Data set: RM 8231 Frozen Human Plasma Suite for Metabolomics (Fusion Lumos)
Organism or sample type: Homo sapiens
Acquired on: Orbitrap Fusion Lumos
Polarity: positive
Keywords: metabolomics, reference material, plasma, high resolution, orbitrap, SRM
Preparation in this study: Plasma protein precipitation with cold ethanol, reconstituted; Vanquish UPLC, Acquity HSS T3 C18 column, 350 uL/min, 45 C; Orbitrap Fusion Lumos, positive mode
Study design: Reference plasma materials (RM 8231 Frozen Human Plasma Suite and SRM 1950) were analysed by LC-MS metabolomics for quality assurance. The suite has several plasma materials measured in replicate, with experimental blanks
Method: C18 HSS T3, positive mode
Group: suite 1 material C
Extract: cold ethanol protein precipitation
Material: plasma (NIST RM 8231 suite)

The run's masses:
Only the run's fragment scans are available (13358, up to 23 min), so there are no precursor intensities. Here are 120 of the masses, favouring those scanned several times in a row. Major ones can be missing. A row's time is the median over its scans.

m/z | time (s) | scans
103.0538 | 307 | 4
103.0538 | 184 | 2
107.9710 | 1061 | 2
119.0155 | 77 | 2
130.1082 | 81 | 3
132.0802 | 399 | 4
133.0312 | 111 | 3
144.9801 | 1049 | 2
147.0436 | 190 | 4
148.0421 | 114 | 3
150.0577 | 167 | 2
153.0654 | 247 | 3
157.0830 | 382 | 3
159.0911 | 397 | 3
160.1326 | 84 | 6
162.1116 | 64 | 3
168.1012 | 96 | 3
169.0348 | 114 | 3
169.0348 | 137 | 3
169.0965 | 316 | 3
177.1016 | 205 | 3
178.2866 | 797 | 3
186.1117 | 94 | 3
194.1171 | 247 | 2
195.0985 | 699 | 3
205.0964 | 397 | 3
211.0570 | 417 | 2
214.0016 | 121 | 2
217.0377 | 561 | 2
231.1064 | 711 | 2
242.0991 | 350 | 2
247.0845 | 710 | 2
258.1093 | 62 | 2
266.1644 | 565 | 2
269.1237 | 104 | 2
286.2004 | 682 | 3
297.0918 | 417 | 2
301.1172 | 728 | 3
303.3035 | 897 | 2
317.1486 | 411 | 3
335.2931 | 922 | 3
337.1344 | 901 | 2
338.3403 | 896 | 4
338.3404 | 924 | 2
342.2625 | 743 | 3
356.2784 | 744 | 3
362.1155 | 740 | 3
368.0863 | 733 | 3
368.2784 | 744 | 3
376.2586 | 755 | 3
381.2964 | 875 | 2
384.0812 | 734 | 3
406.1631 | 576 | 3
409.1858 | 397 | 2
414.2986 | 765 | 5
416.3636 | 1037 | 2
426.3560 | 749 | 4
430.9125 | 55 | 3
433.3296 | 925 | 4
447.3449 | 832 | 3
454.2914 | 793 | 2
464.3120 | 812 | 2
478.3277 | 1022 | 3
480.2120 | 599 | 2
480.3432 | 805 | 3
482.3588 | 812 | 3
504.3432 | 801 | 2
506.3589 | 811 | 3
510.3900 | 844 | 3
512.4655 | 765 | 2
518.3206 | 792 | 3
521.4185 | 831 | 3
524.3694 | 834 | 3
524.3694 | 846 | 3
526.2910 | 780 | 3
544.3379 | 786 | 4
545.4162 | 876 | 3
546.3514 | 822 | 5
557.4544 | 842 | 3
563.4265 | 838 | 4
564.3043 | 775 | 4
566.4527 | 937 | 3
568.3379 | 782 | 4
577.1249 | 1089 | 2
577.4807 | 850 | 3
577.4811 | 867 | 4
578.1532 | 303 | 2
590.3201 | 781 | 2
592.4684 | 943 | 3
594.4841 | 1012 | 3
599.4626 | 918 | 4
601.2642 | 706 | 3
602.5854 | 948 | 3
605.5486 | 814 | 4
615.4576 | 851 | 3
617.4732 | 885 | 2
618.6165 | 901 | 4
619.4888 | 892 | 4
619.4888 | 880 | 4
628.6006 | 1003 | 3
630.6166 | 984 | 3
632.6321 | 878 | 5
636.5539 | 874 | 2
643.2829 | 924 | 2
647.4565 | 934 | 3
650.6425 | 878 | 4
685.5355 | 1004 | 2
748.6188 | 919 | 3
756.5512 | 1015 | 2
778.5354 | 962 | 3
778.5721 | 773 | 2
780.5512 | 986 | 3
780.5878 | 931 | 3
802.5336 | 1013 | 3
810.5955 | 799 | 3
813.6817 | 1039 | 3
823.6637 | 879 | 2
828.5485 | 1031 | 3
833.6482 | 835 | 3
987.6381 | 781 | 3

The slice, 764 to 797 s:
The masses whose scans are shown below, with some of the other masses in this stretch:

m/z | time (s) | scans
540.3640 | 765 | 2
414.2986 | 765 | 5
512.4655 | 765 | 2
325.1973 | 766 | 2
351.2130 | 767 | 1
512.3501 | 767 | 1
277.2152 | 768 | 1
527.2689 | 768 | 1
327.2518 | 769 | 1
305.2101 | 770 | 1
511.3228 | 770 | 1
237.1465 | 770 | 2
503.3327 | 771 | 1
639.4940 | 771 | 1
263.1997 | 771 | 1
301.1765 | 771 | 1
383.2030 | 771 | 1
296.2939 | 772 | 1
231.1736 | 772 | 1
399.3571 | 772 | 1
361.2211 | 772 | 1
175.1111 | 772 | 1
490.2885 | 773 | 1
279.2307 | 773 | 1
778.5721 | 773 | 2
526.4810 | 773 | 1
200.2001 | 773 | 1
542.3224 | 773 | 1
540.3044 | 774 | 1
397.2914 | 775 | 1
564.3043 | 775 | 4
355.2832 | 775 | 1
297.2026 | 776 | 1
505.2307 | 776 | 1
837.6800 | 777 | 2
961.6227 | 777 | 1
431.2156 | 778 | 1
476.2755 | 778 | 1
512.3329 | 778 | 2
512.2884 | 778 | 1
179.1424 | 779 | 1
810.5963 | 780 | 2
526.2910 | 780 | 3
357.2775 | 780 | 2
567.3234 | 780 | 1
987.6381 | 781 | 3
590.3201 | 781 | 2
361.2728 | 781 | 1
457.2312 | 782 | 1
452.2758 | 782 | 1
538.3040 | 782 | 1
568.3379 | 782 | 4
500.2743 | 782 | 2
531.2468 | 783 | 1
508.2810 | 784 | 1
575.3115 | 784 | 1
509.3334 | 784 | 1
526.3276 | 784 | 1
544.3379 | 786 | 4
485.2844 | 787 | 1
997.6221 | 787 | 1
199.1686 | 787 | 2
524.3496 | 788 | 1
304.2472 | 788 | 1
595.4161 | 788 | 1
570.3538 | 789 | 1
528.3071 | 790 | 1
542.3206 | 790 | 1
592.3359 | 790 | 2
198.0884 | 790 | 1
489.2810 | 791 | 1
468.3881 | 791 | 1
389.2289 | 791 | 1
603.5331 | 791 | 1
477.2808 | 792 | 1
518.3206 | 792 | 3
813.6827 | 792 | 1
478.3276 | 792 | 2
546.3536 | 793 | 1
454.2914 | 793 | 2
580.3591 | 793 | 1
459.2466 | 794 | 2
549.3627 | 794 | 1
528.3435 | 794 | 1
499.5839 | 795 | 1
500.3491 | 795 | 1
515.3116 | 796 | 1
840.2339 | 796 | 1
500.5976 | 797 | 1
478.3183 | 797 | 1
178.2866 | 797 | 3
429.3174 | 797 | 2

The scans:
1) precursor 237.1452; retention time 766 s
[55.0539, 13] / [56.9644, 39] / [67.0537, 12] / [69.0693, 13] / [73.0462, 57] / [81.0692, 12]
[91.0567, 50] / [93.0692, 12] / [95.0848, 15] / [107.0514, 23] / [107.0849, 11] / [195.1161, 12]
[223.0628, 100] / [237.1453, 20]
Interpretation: Likely siloxane background ion.

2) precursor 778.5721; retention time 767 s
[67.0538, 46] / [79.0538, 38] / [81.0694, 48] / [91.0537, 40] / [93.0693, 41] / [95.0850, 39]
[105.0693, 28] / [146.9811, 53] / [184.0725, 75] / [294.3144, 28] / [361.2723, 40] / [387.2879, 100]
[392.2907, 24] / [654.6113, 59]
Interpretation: Assigned ions: 387.2879 C25H39O3+, 184.0725 C5H15NO4P+, 81.0694 C6H9+. Ion formula C45H81NO7P+; adduct and structure open. Likely class: Glycerophospholipids.

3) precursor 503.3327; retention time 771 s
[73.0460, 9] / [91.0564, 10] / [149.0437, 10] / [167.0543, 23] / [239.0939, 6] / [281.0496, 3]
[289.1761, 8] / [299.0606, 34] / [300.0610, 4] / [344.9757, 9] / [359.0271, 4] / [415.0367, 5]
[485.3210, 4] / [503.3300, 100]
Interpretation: Likely siloxane background ion.

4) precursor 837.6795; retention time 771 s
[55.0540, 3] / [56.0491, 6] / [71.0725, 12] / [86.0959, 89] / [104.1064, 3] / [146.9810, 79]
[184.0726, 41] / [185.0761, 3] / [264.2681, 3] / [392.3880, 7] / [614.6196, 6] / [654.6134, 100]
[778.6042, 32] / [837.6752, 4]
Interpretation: Losses from the precursor: C3H9N to 778.6042. Assigned product ions: 778.6042 C44H86NNaO6P+, 614.6196 C42H80NO+, 146.9810 C2H5NaO4P+, 86.0959 C5H12N+. Likely the lipid SM 42:1;O2 (C47H95N2O6P, [M+Na]+).

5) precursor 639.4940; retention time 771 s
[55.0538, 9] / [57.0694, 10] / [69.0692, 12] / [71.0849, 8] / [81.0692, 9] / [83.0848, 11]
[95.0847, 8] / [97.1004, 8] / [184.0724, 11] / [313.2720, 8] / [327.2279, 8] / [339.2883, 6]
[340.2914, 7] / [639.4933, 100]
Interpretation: Fragments with one fitting formula: 83.0848 C6H11+, 81.0692 C6H9+, 69.0692 C5H9+, 57.0694 C4H9+, 55.0538 C4H7+. Formula: undetermined. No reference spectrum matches.

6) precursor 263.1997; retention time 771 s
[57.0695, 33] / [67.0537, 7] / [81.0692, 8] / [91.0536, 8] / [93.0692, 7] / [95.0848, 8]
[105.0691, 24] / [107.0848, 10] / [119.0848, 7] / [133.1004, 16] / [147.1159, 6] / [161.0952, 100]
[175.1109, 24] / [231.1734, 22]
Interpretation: Assigned ions: 231.1734 C16H23O+, 175.1109 C12H15O+, 161.0952 C11H13O+, 133.1004 C10H13+, 105.0691 C8H9+, 57.0695 C4H9+. Ion formula C17H27O2+; adduct and structure open.

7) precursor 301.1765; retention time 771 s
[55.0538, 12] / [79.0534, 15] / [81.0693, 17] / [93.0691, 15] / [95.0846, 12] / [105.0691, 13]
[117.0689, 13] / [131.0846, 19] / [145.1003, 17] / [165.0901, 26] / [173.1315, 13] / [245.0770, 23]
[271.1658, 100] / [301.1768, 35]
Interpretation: Losses from the precursor: CH2O to 271.1658. Fragments with one fitting formula: 165.0901 C10H13O2+, 145.1003 C11H13+, 131.0846 C10H11+, 81.0693 C6H9+, 79.0534 C6H7+. Formula candidates: C17H26NaO3+ 0.15. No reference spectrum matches.

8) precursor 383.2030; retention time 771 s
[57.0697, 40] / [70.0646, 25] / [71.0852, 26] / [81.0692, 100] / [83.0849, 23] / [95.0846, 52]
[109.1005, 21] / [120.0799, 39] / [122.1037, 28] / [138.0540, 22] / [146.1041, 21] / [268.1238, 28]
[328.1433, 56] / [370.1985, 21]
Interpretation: Fragments with one fitting formula: 120.0799 C8H10N+, 95.0846 C7H11+, 81.0692 C6H9+, 71.0852 C5H11+, 57.0697 C4H9+. Formula: undetermined. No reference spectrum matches.

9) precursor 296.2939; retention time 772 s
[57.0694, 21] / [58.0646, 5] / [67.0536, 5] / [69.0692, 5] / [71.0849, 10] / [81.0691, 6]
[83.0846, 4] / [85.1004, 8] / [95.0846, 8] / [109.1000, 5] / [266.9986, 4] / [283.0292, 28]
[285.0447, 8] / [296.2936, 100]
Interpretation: Best ion formula, uncertain: C19H38NO+. The call may need more than this one scan.

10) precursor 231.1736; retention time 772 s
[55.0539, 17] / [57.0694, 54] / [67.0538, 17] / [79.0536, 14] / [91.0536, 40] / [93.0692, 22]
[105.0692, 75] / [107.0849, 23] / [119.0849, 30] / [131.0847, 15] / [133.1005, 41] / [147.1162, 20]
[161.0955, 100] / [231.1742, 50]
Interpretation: Fragments: 161.0955 C11H13O+, 105.0692 C8H9+. Ion formula C16H23O+; adduct and structure open.

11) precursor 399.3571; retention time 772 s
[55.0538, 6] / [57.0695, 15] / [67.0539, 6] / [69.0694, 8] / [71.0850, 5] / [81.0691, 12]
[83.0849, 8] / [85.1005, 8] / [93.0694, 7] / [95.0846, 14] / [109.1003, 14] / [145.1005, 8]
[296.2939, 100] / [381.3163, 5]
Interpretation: Fragments: 109.1003 C8H13+, 95.0846 C7H11+, 57.0695 C4H9+. Ion formula C23H47N2O3+; adduct and structure open.

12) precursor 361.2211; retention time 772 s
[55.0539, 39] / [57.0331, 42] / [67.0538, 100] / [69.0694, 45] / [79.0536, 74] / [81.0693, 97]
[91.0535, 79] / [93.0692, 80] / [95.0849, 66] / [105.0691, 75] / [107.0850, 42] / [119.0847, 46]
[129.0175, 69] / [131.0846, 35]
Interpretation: Best ion formula, uncertain: C18H33O7+. Another ion of the same compound would help confirm this.

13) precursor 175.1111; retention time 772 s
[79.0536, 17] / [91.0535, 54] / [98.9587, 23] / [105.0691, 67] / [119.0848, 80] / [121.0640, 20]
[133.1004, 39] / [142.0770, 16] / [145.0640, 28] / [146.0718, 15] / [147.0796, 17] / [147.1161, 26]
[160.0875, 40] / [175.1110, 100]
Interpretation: Peaks explained: 147.1161 C11H15+, 145.0640 C10H9O+, 133.1004 C10H13+, 119.0848 C9H11+, 105.0691 C8H9+, 91.0535 C7H7+. Ion formula C12H15O+; adduct and structure open.

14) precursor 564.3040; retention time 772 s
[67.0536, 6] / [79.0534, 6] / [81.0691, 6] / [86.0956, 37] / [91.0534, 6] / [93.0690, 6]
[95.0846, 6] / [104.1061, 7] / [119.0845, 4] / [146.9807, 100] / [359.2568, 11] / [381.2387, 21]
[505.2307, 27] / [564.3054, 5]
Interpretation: Assigned ions: 505.2307 C25H39NaO7P+, 359.2568 C23H35O3+, 146.9807 C2H5NaO4P+, 86.0956 C5H12N+. Likely the lipid LPC 20:5 (C28H48NO7P, [M+Na]+).

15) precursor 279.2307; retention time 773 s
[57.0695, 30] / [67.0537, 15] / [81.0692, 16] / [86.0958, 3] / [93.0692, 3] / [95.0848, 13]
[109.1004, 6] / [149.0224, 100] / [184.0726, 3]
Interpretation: Fragment formulas: 81.0692 C6H9+, 57.0695 C4H9+. Ion formula C18H31O2+; adduct and structure open. Some main peaks are unassigned, so the spectrum may be mixed.

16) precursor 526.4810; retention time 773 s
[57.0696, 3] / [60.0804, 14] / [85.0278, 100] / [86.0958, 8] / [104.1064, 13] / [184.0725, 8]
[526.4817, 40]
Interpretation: Fragments: 85.0278 C4H5O2+, 60.0804 C3H10N+. acylcarnitine; CAR 25:0; C32H63NO4; [M+H]+. Branching and the place of the chain on the backbone are not determined.

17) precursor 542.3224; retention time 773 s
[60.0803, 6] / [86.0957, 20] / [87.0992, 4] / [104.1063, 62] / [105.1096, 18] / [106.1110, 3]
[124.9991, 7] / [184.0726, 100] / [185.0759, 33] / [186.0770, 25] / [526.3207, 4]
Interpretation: Elutes with scan 14, and the two masses fit one molecule, C28H48NO7P, as [M+Na]+ there and [M+H]+ here. Fragments: 184.0726 C5H15NO4P+, 104.1063 C5H14NO+, 86.0957 C5H12N+. Level 3: LPC 20:5 | C28H48NO7P | [M+H]+.

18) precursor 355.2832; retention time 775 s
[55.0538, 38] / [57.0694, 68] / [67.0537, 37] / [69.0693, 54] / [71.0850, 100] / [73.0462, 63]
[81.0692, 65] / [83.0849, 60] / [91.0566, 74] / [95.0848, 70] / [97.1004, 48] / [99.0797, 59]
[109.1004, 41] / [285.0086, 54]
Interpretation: Fragment formulas: 99.0797 C6H11O+, 95.0848 C7H11+, 83.0849 C6H11+, 81.0692 C6H9+, 71.0850 C5H11+, 57.0694 C4H9+. C21H39O4+; most likely C21H38O4 as [M+H]+. No structure assigned.

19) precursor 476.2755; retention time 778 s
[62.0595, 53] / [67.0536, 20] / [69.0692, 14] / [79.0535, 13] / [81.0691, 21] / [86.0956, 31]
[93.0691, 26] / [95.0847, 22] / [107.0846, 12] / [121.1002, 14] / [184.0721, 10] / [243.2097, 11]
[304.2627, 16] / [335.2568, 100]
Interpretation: Assigned product ions: 335.2568 C21H35O3+, 86.0956 C5H12N+, 62.0595 C2H8NO+. Ion formula C23H43NO7P+; adduct and structure open. Likely class: Glycerophospholipids.

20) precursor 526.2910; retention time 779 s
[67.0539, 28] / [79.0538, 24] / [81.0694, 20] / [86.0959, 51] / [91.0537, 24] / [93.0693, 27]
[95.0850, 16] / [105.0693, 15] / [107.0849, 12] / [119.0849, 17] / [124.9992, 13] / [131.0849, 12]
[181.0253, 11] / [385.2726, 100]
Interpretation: Peaks explained: 86.0959 C5H12N+, 67.0539 C5H7+. Ion formula C27H45NO7P+; adduct and structure open. Likely class: Glycerophospholipids.

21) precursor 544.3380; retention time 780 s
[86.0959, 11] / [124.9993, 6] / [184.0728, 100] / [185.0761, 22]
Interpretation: Assigned product ions: 184.0728 C5H15NO4P+, 124.9993 C2H6O4P+, 86.0959 C5H12N+. Lipid: LPC 20:4 (C28H50NO7P, [M+H]+). Double-bond position and branching are not determined.

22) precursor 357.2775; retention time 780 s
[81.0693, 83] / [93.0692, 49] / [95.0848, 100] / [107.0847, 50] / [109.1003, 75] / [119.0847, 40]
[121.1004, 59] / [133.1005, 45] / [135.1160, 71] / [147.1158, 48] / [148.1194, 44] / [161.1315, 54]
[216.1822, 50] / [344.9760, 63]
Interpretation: Assigned ions: 95.0848 C7H11+, 81.0693 C6H9+. Ion formula C24H37O2+; adduct and structure open. Likely class: Steroids and steroid derivatives.

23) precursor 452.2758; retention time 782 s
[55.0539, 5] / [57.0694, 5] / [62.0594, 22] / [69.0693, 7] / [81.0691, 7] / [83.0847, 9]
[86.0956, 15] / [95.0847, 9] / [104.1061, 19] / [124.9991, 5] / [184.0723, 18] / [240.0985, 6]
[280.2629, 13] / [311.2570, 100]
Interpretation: Fragments: 311.2570 C19H35O3+, 62.0594 C2H8NO+. Ion formula C21H43NO7P+; adduct and structure open. Likely class: Glycerophospholipids.

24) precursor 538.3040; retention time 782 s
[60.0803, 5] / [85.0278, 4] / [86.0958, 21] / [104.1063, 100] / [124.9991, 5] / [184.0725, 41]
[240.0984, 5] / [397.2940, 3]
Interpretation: Fragments with one fitting formula: 104.1063 C5H14NO+, 86.0958 C5H12N+. Formula: undetermined. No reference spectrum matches.

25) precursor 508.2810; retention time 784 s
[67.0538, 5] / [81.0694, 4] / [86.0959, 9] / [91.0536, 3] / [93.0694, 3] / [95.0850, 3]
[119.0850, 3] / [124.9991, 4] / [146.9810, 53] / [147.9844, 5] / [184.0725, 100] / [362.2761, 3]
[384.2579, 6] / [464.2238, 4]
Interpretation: Ion formula C27H43NO6P+; adduct and structure open. Another ion of the same compound would help confirm this.

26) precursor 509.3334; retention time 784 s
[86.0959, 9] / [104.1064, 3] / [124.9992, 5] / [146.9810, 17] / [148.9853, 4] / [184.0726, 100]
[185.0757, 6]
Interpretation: Ion formula C24H50N2O7P+; adduct and structure open.
Chance of each structure for C24H49N2O7P [M+H]+: CCCCCCCCCCCCCCCC(=O)NC(COP(=O)([O-])OCC[N+](C)(C)C)C(=O)O, p=14%; not listed, p=86%

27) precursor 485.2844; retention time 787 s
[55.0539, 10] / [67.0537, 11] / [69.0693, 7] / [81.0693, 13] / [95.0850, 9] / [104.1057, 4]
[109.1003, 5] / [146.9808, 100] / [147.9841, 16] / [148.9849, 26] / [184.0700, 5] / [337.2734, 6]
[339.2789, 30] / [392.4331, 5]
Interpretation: Fragments with one fitting formula: 95.0850 C7H11+, 81.0693 C6H9+, 69.0693 C5H9+, 67.0537 C5H7+, 55.0539 C4H7+. Formula: undetermined. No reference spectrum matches.

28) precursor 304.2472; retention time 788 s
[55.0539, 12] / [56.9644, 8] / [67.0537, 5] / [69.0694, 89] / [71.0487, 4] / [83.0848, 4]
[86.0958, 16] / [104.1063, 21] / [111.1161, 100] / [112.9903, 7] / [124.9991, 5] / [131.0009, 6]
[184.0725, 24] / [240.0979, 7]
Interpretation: Fragments: 111.1161 C8H15+, 69.0694 C5H9+, 55.0539 C4H7+. Ion formula C16H34NO4+; adduct and structure open.

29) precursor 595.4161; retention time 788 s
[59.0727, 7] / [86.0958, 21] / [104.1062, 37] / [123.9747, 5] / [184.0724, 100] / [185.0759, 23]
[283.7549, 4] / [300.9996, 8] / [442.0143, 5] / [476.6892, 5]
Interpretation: Fragments with one fitting formula: 104.1062 C5H14NO+, 86.0958 C5H12N+. Formula: undetermined. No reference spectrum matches.

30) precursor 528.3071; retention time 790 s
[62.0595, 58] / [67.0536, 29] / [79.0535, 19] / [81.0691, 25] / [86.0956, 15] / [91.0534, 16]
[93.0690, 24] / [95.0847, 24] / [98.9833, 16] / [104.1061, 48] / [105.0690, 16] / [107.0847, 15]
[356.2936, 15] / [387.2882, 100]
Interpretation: Fragments: 104.1061 C5H14NO+, 81.0691 C6H9+, 67.0536 C5H7+, 62.0595 C2H8NO+. Ion formula C27H47NO7P+; adduct and structure open. Likely class: Glycerophospholipids.

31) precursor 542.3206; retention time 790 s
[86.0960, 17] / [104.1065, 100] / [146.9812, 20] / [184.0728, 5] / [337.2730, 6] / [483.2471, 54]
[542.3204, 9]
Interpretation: Peaks explained: 146.9812 C2H5NaO4P+, 104.1065 C5H14NO+. C26H50NNaO7P+; most likely C26H50NO7P as [M+Na]+. No structure assigned. Likely class: Glycerophospholipids.

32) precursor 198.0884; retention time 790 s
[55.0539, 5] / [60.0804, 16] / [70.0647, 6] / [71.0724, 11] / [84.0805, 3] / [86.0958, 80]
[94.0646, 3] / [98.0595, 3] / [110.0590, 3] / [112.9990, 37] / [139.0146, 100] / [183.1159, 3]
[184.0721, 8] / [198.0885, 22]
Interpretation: Peaks explained: 139.0146 C3H8O4P+, 112.9990 CH6O4P+, 86.0958 C5H12N+. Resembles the [M+H]+ spectrum of Phosphocholine (C[N+](C)(C)CCOP(=O)([O-])O, m/z 184.0733); the precursor differs by +CH2. So [M+H]+ of C6H16NO4P. Reads as one more CH2 (methylated form or homolog). Treat the relationship as a lead only.

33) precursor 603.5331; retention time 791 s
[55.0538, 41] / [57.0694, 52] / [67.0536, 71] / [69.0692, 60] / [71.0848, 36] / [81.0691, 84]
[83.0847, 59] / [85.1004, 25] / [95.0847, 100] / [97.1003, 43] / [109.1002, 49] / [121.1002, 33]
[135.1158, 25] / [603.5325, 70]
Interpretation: Fragments: 95.0847 C7H11+, 81.0691 C6H9+, 67.0536 C5H7+. C39H71O4+; most likely C39H72O5 as [M+H-H2O]+. No structure assigned. Likely class: Glycerolipids.

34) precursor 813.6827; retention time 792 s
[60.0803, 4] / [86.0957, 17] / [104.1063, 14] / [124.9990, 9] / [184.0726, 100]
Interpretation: Peaks explained: 184.0726 C5H15NO4P+, 104.1063 C5H14NO+, 86.0957 C5H12N+. Lipid: SM 42:2;O2 (C47H93N2O6P, [M+H]+). Only the total of carbons and double bonds is known.

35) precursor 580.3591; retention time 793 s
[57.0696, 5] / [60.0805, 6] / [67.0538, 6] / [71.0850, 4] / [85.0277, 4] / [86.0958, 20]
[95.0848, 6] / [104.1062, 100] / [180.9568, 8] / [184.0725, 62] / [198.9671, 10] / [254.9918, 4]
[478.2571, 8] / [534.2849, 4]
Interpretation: Tentatively the lipid PE 23:1;O (C28H54NO9P, [M+H]+). A better scan would help confirm this.

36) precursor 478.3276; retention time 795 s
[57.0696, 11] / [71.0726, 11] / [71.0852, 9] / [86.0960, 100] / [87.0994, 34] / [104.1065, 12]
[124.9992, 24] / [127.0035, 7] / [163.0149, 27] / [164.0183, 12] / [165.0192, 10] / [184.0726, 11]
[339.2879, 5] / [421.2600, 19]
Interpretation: Assigned product ions: 163.0149 C5H8O4P+, 124.9992 C2H6O4P+, 86.0960 C5H12N+. Ion formula C24H49NO6P+; adduct and structure open. Likely class: Glycerophospholipids.

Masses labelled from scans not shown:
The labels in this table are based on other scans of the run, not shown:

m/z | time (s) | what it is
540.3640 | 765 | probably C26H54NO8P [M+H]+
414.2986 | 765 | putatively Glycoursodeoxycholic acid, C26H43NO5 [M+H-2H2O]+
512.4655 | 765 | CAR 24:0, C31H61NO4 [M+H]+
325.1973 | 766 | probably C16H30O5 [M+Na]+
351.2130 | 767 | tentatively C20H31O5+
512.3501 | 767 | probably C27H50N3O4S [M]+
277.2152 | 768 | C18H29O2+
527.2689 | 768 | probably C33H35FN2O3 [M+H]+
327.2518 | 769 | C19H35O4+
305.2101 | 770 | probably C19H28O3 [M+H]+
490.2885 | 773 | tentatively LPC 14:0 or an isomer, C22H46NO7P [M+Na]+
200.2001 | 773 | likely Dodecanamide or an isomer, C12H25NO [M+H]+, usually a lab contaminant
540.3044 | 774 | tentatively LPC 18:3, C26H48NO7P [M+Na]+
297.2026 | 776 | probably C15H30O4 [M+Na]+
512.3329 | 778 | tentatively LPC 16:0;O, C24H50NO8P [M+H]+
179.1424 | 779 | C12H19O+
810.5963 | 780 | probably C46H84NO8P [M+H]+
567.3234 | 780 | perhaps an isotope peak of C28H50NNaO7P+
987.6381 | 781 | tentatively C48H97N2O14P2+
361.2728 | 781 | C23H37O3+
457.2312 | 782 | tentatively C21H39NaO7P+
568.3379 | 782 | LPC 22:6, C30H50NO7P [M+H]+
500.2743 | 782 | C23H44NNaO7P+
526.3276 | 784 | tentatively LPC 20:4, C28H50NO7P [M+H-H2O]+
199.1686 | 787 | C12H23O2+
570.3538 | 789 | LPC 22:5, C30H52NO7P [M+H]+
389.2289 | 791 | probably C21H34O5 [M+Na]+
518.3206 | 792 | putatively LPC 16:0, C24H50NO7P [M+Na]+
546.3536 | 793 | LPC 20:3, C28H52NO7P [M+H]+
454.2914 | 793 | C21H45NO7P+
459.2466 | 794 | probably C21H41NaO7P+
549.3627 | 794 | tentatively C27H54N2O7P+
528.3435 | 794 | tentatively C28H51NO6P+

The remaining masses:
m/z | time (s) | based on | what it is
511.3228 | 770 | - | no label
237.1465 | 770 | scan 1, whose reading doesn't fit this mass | no label
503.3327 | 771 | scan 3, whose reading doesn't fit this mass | no label
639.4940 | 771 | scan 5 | no label
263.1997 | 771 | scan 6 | C17H27O2+
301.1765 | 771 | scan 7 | no label
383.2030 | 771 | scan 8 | no label
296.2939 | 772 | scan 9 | tentatively C19H38NO+
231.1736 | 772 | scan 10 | C16H23O+
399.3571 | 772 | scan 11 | probably C23H47N2O3+
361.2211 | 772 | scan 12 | tentatively C18H33O7+
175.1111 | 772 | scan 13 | C12H15O+
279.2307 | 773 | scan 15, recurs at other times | probably C18H31O2+ (the spectrum may be mixed) (perhaps background, or a peak's tail)
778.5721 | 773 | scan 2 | C45H81NO7P+
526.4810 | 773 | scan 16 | CAR 25:0, C32H63NO4 [M+H]+
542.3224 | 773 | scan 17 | LPC 20:5, C28H48NO7P [M+H]+
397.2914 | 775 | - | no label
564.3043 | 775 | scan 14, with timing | probably [M+Na]+ of the molecule that gives 542.3224 (LPC 20:5)
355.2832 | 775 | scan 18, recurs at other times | probably C21H38O4 [M+H]+ (perhaps background, or a peak's tail)
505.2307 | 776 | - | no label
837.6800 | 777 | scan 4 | likely SM 42:1;O2, C47H95N2O6P [M+Na]+
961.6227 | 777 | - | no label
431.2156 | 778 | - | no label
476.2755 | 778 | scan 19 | C23H43NO7P+
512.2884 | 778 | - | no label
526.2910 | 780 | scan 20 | C27H45NO7P+
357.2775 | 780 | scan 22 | C24H37O2+
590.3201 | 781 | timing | probably [M+Na]+ of the molecule that gives 568.3379 (LPC 22:6)
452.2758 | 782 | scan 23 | C21H43NO7P+
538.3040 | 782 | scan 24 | no label
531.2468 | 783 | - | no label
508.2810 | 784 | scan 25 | probably C27H43NO6P+
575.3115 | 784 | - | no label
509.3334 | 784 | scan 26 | C24H50N2O7P+
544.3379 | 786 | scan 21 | LPC 20:4, C28H50NO7P [M+H]+
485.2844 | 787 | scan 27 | no label
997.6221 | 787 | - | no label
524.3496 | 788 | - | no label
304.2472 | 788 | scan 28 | C16H34NO4+
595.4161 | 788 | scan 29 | no label
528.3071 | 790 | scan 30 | C27H47NO7P+
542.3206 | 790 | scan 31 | probably C26H50NO7P [M+Na]+
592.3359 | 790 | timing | probably [M+Na]+ of the molecule that gives 570.3538 (LPC 22:5)
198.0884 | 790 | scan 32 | probably C6H16NO4P [M+H]+
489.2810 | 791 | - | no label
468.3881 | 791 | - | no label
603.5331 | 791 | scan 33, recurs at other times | probably C39H72O5 [M+H-H2O]+ (perhaps background, or a peak's tail)
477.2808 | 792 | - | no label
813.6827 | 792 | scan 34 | SM 42:2;O2, C47H93N2O6P [M+H]+
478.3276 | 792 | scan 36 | C24H49NO6P+
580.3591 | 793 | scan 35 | tentatively PE 23:1;O, C28H54NO9P [M+H]+
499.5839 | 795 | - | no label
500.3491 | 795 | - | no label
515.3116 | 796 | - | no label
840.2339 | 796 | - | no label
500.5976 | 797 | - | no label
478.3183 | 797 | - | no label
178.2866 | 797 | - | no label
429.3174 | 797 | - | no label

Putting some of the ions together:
- At 773 s, 2 masses probably come from one molecule, LPC 20:5 (C28H48NO7P): 542.3224 [M+H]+ and 564.3043 [M+Na]+.
- At 782 s, 2 masses probably come from one molecule, LPC 22:6 (C30H50NO7P): 568.3379 [M+H]+ and 590.3201 [M+Na]+.
- At 789 s, 2 masses probably come from one molecule, LPC 22:5 (C30H52NO7P): 570.3538 [M+H]+ and 592.3359 [M+Na]+.